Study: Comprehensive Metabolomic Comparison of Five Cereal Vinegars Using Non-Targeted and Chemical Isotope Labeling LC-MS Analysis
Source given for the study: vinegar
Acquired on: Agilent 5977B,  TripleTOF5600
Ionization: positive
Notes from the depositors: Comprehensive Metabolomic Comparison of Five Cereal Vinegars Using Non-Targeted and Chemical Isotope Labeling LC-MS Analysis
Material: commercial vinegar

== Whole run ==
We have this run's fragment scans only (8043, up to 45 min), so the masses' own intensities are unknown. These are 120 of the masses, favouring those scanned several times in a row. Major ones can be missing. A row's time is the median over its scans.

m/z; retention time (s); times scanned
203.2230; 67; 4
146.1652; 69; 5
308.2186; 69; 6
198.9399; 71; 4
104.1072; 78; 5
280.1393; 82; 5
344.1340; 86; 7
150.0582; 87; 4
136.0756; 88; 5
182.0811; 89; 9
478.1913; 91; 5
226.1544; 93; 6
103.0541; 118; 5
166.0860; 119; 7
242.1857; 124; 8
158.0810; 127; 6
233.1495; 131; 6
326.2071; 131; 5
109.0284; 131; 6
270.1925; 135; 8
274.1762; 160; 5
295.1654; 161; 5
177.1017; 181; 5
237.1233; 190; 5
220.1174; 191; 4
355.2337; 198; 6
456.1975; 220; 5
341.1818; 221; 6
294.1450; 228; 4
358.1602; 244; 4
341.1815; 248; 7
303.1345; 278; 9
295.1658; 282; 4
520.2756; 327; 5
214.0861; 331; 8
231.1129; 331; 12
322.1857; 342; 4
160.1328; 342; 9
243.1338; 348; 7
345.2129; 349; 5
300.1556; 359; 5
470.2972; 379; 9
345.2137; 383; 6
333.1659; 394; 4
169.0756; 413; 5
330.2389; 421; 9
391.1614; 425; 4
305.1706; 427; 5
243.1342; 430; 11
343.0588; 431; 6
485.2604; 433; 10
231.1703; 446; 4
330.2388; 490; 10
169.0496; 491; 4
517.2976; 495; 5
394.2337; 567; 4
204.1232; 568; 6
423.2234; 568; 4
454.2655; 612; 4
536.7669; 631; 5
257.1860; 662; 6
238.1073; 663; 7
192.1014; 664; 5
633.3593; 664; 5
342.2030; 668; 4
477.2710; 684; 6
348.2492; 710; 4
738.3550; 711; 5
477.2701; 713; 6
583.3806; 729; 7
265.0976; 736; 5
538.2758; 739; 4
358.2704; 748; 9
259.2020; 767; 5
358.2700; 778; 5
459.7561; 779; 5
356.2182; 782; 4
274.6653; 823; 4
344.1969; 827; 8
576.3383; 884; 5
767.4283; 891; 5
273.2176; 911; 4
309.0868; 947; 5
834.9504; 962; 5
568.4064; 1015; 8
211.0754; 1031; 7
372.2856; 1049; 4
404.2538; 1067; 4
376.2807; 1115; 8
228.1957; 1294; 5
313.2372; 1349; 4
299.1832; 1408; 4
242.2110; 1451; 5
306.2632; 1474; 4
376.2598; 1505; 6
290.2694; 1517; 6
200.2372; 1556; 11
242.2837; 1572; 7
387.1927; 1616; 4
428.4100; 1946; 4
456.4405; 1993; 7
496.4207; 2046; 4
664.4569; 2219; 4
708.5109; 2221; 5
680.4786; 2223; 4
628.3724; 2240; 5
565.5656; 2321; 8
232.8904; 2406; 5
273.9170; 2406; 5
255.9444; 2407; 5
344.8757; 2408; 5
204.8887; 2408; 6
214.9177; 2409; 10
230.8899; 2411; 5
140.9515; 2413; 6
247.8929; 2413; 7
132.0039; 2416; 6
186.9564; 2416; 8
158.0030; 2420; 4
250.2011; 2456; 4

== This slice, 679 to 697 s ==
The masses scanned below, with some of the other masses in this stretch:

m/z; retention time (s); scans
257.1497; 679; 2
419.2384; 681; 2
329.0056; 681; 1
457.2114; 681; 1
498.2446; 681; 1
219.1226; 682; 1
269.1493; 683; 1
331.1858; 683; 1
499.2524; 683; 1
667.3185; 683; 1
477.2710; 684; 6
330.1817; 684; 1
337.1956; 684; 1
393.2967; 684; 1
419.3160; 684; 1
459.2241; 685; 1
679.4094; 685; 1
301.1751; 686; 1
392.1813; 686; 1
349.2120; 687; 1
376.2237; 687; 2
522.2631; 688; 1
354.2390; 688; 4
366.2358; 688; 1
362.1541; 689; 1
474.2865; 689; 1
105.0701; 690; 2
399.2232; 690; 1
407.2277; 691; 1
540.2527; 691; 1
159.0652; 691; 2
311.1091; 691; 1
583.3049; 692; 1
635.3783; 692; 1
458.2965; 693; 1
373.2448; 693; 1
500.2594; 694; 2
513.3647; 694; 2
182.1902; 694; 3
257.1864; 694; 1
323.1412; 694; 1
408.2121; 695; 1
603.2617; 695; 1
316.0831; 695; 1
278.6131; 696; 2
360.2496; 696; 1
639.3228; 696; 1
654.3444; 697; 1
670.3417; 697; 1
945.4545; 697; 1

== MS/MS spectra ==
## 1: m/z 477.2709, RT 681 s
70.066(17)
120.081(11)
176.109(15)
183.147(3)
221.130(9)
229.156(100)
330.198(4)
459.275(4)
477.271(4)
Ion C24H37N4O6+, likely [M+H]+ of C24H36N4O6; structure open. (p = 0.99).
Candidates for C24H36N4O6 [M+H]+, with the chance of each: CC(C)CC(NC(=O)C1CCCN1C(=O)C(NC(=O)C(N)Cc1ccccc1)C(C)O)C(=O)O (in silico), p=9% | CCC(C)C(NC(=O)C1CCCN1C(=O)C(NC(=O)C(N)Cc1ccccc1)C(C)O)C(=O)O (in silico), p=6% | other, p=85%
Peaks: 477.271 = C24H37N4O6+ precursor | 229.156 = C11H21N2O3+ | 221.130 = C12H17N2O2+ | 120.081 = C8H10N+ | 70.066 = C4H8N+

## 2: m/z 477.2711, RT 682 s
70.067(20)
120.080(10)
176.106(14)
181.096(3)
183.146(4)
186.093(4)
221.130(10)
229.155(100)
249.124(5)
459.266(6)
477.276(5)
Ion C24H37N4O6+, likely [M+H]+ of C24H36N4O6; structure open. (p = 0.99).
Candidates for C24H36N4O6 [M+H]+, with the chance of each: CC(C)CC(NC(=O)C1CCCN1C(=O)C(NC(=O)C(N)Cc1ccccc1)C(C)O)C(=O)O (in silico), p=9% | CCC(C)C(NC(=O)C1CCCN1C(=O)C(NC(=O)C(N)Cc1ccccc1)C(C)O)C(=O)O (in silico), p=6% | other, p=85%
Peaks: 477.276 = C24H37N4O6+ precursor | 249.124 = C13H17N2O3+ | 229.155 = C11H21N2O3+ | 221.130 = C12H17N2O2+ | 176.106 = C9H12N4+•

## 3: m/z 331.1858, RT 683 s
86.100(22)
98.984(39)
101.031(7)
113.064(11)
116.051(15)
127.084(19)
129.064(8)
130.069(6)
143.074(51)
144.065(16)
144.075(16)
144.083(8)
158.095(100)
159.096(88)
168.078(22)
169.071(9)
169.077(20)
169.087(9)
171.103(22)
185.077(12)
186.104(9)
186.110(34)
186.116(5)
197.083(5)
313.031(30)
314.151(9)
Fragments with one fitting formula: 171.103 C9H15O3+, 169.087 C9H13O3+, 144.065 C6H10NO3+. No confident formula. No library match.

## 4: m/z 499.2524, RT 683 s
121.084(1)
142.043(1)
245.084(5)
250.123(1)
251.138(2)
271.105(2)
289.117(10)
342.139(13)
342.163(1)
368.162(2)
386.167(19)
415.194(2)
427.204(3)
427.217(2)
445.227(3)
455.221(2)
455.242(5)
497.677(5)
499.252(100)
Elutes with scan 1, and the two masses fit one molecule, C24H36N4O6, as [M+H]+ there and [M+Na]+ here. So this ion is probably C24H36N4NaO6+.
Peaks: 499.252 = C24H36N4NaO6+ precursor | 455.242 = C23H34N3NaO5+• | 415.194 = C19H28N4NaO5+ loss of C5H8O | 386.167 = C18H25N3NaO5+ | 342.163 = C13H25N3NaO6+ | 289.117 = C13H18N2NaO4+ | 251.138 = C11H20N2NaO3+ | 250.123 = C17H16NO+ | 245.084 = C17H11NO+•

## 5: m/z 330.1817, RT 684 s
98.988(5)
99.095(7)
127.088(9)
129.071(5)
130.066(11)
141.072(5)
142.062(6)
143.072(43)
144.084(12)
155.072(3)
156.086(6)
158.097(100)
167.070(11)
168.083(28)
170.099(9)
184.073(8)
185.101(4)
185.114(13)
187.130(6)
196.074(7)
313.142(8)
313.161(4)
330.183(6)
Fragments with one fitting formula: 158.097 C11H12N+, 130.066 C9H8N+, 129.071 C10H9+. No confident formula. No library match.

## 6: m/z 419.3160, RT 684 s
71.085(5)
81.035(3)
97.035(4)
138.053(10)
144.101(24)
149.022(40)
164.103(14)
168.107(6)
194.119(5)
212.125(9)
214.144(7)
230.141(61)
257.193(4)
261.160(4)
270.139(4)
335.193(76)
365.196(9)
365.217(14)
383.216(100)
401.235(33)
Best ion formula, uncertain: C26H43O4+. The call may need more than this one scan. Some main peaks are unassigned, so the spectrum may be mixed.

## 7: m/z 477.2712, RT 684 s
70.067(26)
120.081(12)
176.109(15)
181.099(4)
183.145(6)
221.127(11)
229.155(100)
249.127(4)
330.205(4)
Ion C24H37N4O6+, likely [M+H]+ of C24H36N4O6; structure open. (p = 0.99).
Candidates for C24H36N4O6 [M+H]+, with the chance of each: CC(C)CC(NC(=O)C1CCCN1C(=O)C(NC(=O)C(N)Cc1ccccc1)C(C)O)C(=O)O (in silico), p=9% | CCC(C)C(NC(=O)C1CCCN1C(=O)C(NC(=O)C(N)Cc1ccccc1)C(C)O)C(=O)O (in silico), p=6% | other, p=85%
Peaks: 229.155 = C11H21N2O3+ | 120.081 = C8H10N+

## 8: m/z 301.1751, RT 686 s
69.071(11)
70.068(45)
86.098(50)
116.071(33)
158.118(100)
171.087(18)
Ion C14H25N2O5+, likely [M+H]+ of C14H24N2O5; structure open. (p = 0.97). Class: Carboxylic acids and derivatives.
Candidates for C14H24N2O5 [M+H]+, with the chance of each: CCC(C)C(NC(=O)C(C)O)C(=O)N1CCCC1C(=O)O (in silico), p=14% | other, p=86%
Peaks: 158.118 = C8H16NO2+ | 116.071 = C5H10NO2+ | 69.071 = C5H9+

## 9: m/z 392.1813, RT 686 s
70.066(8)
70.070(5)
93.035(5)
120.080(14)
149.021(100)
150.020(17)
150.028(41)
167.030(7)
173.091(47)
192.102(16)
Best ion formula, uncertain: C19H26N3O6+. The call may need more than this one scan. (p = 0.66).
Candidates for C19H25N3O6 [M+H]+, with the chance of each: Phe-Glu-Pro, NC(Cc1ccccc1)C(=O)NC(CCC(=O)O)C(=O)N1CCCC1C(=O)O, p=15% | other, p=85%
Peaks: 192.102 = C11H14NO2+ | 167.030 = C3H7N2O6+ | 120.080 = C8H10N+ | 70.066 = C4H8N+

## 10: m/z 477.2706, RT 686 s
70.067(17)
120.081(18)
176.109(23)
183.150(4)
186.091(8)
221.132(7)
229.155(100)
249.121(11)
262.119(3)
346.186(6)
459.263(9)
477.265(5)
Ion C24H37N4O6+, likely [M+H]+ of C24H36N4O6; structure open. (p = 0.99).
Candidates for C24H36N4O6 [M+H]+, with the chance of each: CC(C)CC(NC(=O)C1CCCN1C(=O)C(NC(=O)C(N)Cc1ccccc1)C(C)O)C(=O)O (in silico), p=9% | CCC(C)C(NC(=O)C1CCCN1C(=O)C(NC(=O)C(N)Cc1ccccc1)C(C)O)C(=O)O (in silico), p=6% | other, p=85%
Peaks: 459.263 = C24H35N4O5+ loss of H2O | 229.155 = C11H21N2O3+ | 183.150 = C10H19N2O+ | 120.081 = C8H10N+

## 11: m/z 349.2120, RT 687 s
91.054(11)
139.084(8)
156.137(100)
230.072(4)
Ion C19H29N2O4+, likely [M+H]+ of C19H28N2O4; structure open.

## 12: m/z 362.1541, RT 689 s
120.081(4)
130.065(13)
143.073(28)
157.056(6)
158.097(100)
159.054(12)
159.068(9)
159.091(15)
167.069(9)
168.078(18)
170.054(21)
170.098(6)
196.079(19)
Fragments with one fitting formula: 159.091 C10H11N2+, 158.097 C11H12N+, 130.065 C9H8N+. No confident formula. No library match.

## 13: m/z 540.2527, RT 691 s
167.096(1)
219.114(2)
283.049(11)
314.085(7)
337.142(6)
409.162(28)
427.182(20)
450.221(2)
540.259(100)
Ranked ion formulas (unconfirmed): C29H38N3O5S+, score 0.10. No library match.

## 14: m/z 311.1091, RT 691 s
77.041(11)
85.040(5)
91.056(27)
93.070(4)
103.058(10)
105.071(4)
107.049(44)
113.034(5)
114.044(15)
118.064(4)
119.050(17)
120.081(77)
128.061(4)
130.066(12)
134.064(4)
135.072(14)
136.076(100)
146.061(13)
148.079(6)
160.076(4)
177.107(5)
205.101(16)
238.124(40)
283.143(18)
Fragments with one fitting formula: 113.034 C4H5N2O2+, 107.049 C7H7O+, 85.040 C3H5N2O+. No confident formula. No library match.

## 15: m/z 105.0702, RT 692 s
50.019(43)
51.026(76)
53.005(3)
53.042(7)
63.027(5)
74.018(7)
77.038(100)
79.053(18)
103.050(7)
The ion is C8H9+. This scan alone may not settle the call. Some main peaks are unassigned, so the spectrum may be mixed.

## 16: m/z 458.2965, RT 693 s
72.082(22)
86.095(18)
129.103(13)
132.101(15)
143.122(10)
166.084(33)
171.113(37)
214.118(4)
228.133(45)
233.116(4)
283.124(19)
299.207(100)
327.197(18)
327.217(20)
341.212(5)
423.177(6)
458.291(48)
Best ion formula, uncertain: C21H40N5O6+. (p = 0.63).
Peaks: 299.207 = C14H27N4O3+ | 214.118 = C9H16N3O3+ | 171.113 = C8H15N2O2+ | 132.101 = C6H14NO2+ | 129.103 = C6H13N2O+

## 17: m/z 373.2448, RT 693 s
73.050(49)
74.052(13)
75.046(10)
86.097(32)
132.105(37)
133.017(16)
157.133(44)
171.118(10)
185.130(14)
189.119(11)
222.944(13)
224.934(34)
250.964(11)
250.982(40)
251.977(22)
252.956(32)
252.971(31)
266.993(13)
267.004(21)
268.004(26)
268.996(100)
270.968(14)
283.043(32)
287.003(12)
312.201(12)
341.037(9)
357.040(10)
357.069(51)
Fragments with one fitting formula: 171.118 C13H15+, 86.097 C5H12N+. No confident formula. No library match.

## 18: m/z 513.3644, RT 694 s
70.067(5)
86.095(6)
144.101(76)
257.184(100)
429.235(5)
The ion is C26H49N4O6+. Another ion of the same compound would help confirm this.

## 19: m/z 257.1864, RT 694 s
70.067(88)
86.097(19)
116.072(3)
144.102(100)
Ion C13H25N2O3+, likely [M+H]+ of C13H24N2O3; structure open. (p = 0.99). Class: Carboxylic acids and derivatives.
Candidates for C13H24N2O3 [M+H]+, with the chance of each: CCOC(=O)C1CCCN1C(=O)C(N)C(C)CC, p=45% | other, p=55%
Peaks: 144.102 = C7H14NO2+ | 86.097 = C5H12N+

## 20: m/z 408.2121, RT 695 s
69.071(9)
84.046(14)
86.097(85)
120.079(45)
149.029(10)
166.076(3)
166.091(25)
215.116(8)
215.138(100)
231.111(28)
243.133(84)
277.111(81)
Best ion formula, uncertain: C20H30N3O6+. The call may need more than this one scan. (p = 0.55).
Candidates for C20H29N3O6 [M+H]+, with the chance of each: CC(C)CC(NC(=O)CCC(N)C(=O)O)C(=O)NC(Cc1ccccc1)C(=O)O (in silico), p=11% | CCC(C)C(NC(=O)CCC(N)C(=O)O)C(=O)NC(Cc1ccccc1)C(=O)O, p=7% | other, p=82%
Peaks: 277.111 = C18H15NO2+• | 86.097 = C5H12N+

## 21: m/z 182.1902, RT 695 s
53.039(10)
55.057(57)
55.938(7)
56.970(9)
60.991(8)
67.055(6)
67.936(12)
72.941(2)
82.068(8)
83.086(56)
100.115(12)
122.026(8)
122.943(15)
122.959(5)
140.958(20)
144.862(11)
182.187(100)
Fragments with one fitting formula: 83.086 C6H11+, 67.055 C5H7+, 53.039 C4H5+. No confident formula. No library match.

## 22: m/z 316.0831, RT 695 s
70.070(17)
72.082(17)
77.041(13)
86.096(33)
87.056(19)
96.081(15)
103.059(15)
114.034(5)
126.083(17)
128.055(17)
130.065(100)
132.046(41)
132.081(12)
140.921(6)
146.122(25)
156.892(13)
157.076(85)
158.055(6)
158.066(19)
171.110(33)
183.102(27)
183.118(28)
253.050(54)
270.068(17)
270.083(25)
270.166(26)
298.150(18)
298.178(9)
Fragments with one fitting formula: 157.076 C10H9N2+, 132.081 C9H10N+, 130.065 C9H8N+, 96.081 C6H10N+, 87.056 C3H7N2O+, 86.096 C5H12N+. No confident formula. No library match.

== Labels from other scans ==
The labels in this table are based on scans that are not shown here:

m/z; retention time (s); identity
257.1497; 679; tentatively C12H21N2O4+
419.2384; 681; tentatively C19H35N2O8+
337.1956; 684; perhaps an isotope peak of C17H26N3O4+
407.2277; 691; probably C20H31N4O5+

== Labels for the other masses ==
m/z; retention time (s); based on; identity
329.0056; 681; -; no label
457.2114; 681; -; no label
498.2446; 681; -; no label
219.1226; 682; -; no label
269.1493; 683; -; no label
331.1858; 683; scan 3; no label
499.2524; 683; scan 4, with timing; probably [M+Na]+ of the molecule that gives 477.2710 (C24H36N4O6)
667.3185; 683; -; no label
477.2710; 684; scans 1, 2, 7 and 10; probably C24H36N4O6 [M+H]+
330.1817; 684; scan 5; no label
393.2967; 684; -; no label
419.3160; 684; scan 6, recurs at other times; tentatively C26H43O4+ (the spectrum may be mixed) (perhaps background, or a peak's tail)
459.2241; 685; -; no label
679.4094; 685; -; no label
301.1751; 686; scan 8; probably C14H24N2O5 [M+H]+
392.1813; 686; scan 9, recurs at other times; tentatively C19H26N3O6+ (perhaps background, or a peak's tail)
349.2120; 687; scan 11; probably C19H28N2O4 [M+H]+
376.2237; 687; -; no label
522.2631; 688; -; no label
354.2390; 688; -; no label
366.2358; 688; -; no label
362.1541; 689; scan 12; no label
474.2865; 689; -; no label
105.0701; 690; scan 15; probably C8H9+ (the spectrum may be mixed)
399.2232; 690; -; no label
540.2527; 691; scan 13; no label
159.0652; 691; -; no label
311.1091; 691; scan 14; no label
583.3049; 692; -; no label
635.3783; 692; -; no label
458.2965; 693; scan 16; tentatively C21H40N5O6+
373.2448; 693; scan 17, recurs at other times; no label (perhaps background, or a peak's tail)
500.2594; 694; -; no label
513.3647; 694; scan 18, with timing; probably [2M+H]+ of the molecule that gives 257.1864 (C13H24N2O3)
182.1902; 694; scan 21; no label
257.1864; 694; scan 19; probably C13H24N2O3 [M+H]+
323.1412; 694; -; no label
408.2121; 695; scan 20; tentatively C20H30N3O6+
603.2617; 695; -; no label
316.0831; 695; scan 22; no label
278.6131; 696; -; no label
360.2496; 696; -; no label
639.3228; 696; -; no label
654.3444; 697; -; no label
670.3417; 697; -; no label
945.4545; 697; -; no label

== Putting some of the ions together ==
- At 684 s, 2 masses probably come from one molecule, C24H36N4O6: 477.2710 [M+H]+ and 499.2524 [M+Na]+.
- At 694 s, 2 masses probably come from one molecule, C13H24N2O3: 257.1864 [M+H]+ and 513.3647 [2M+H]+.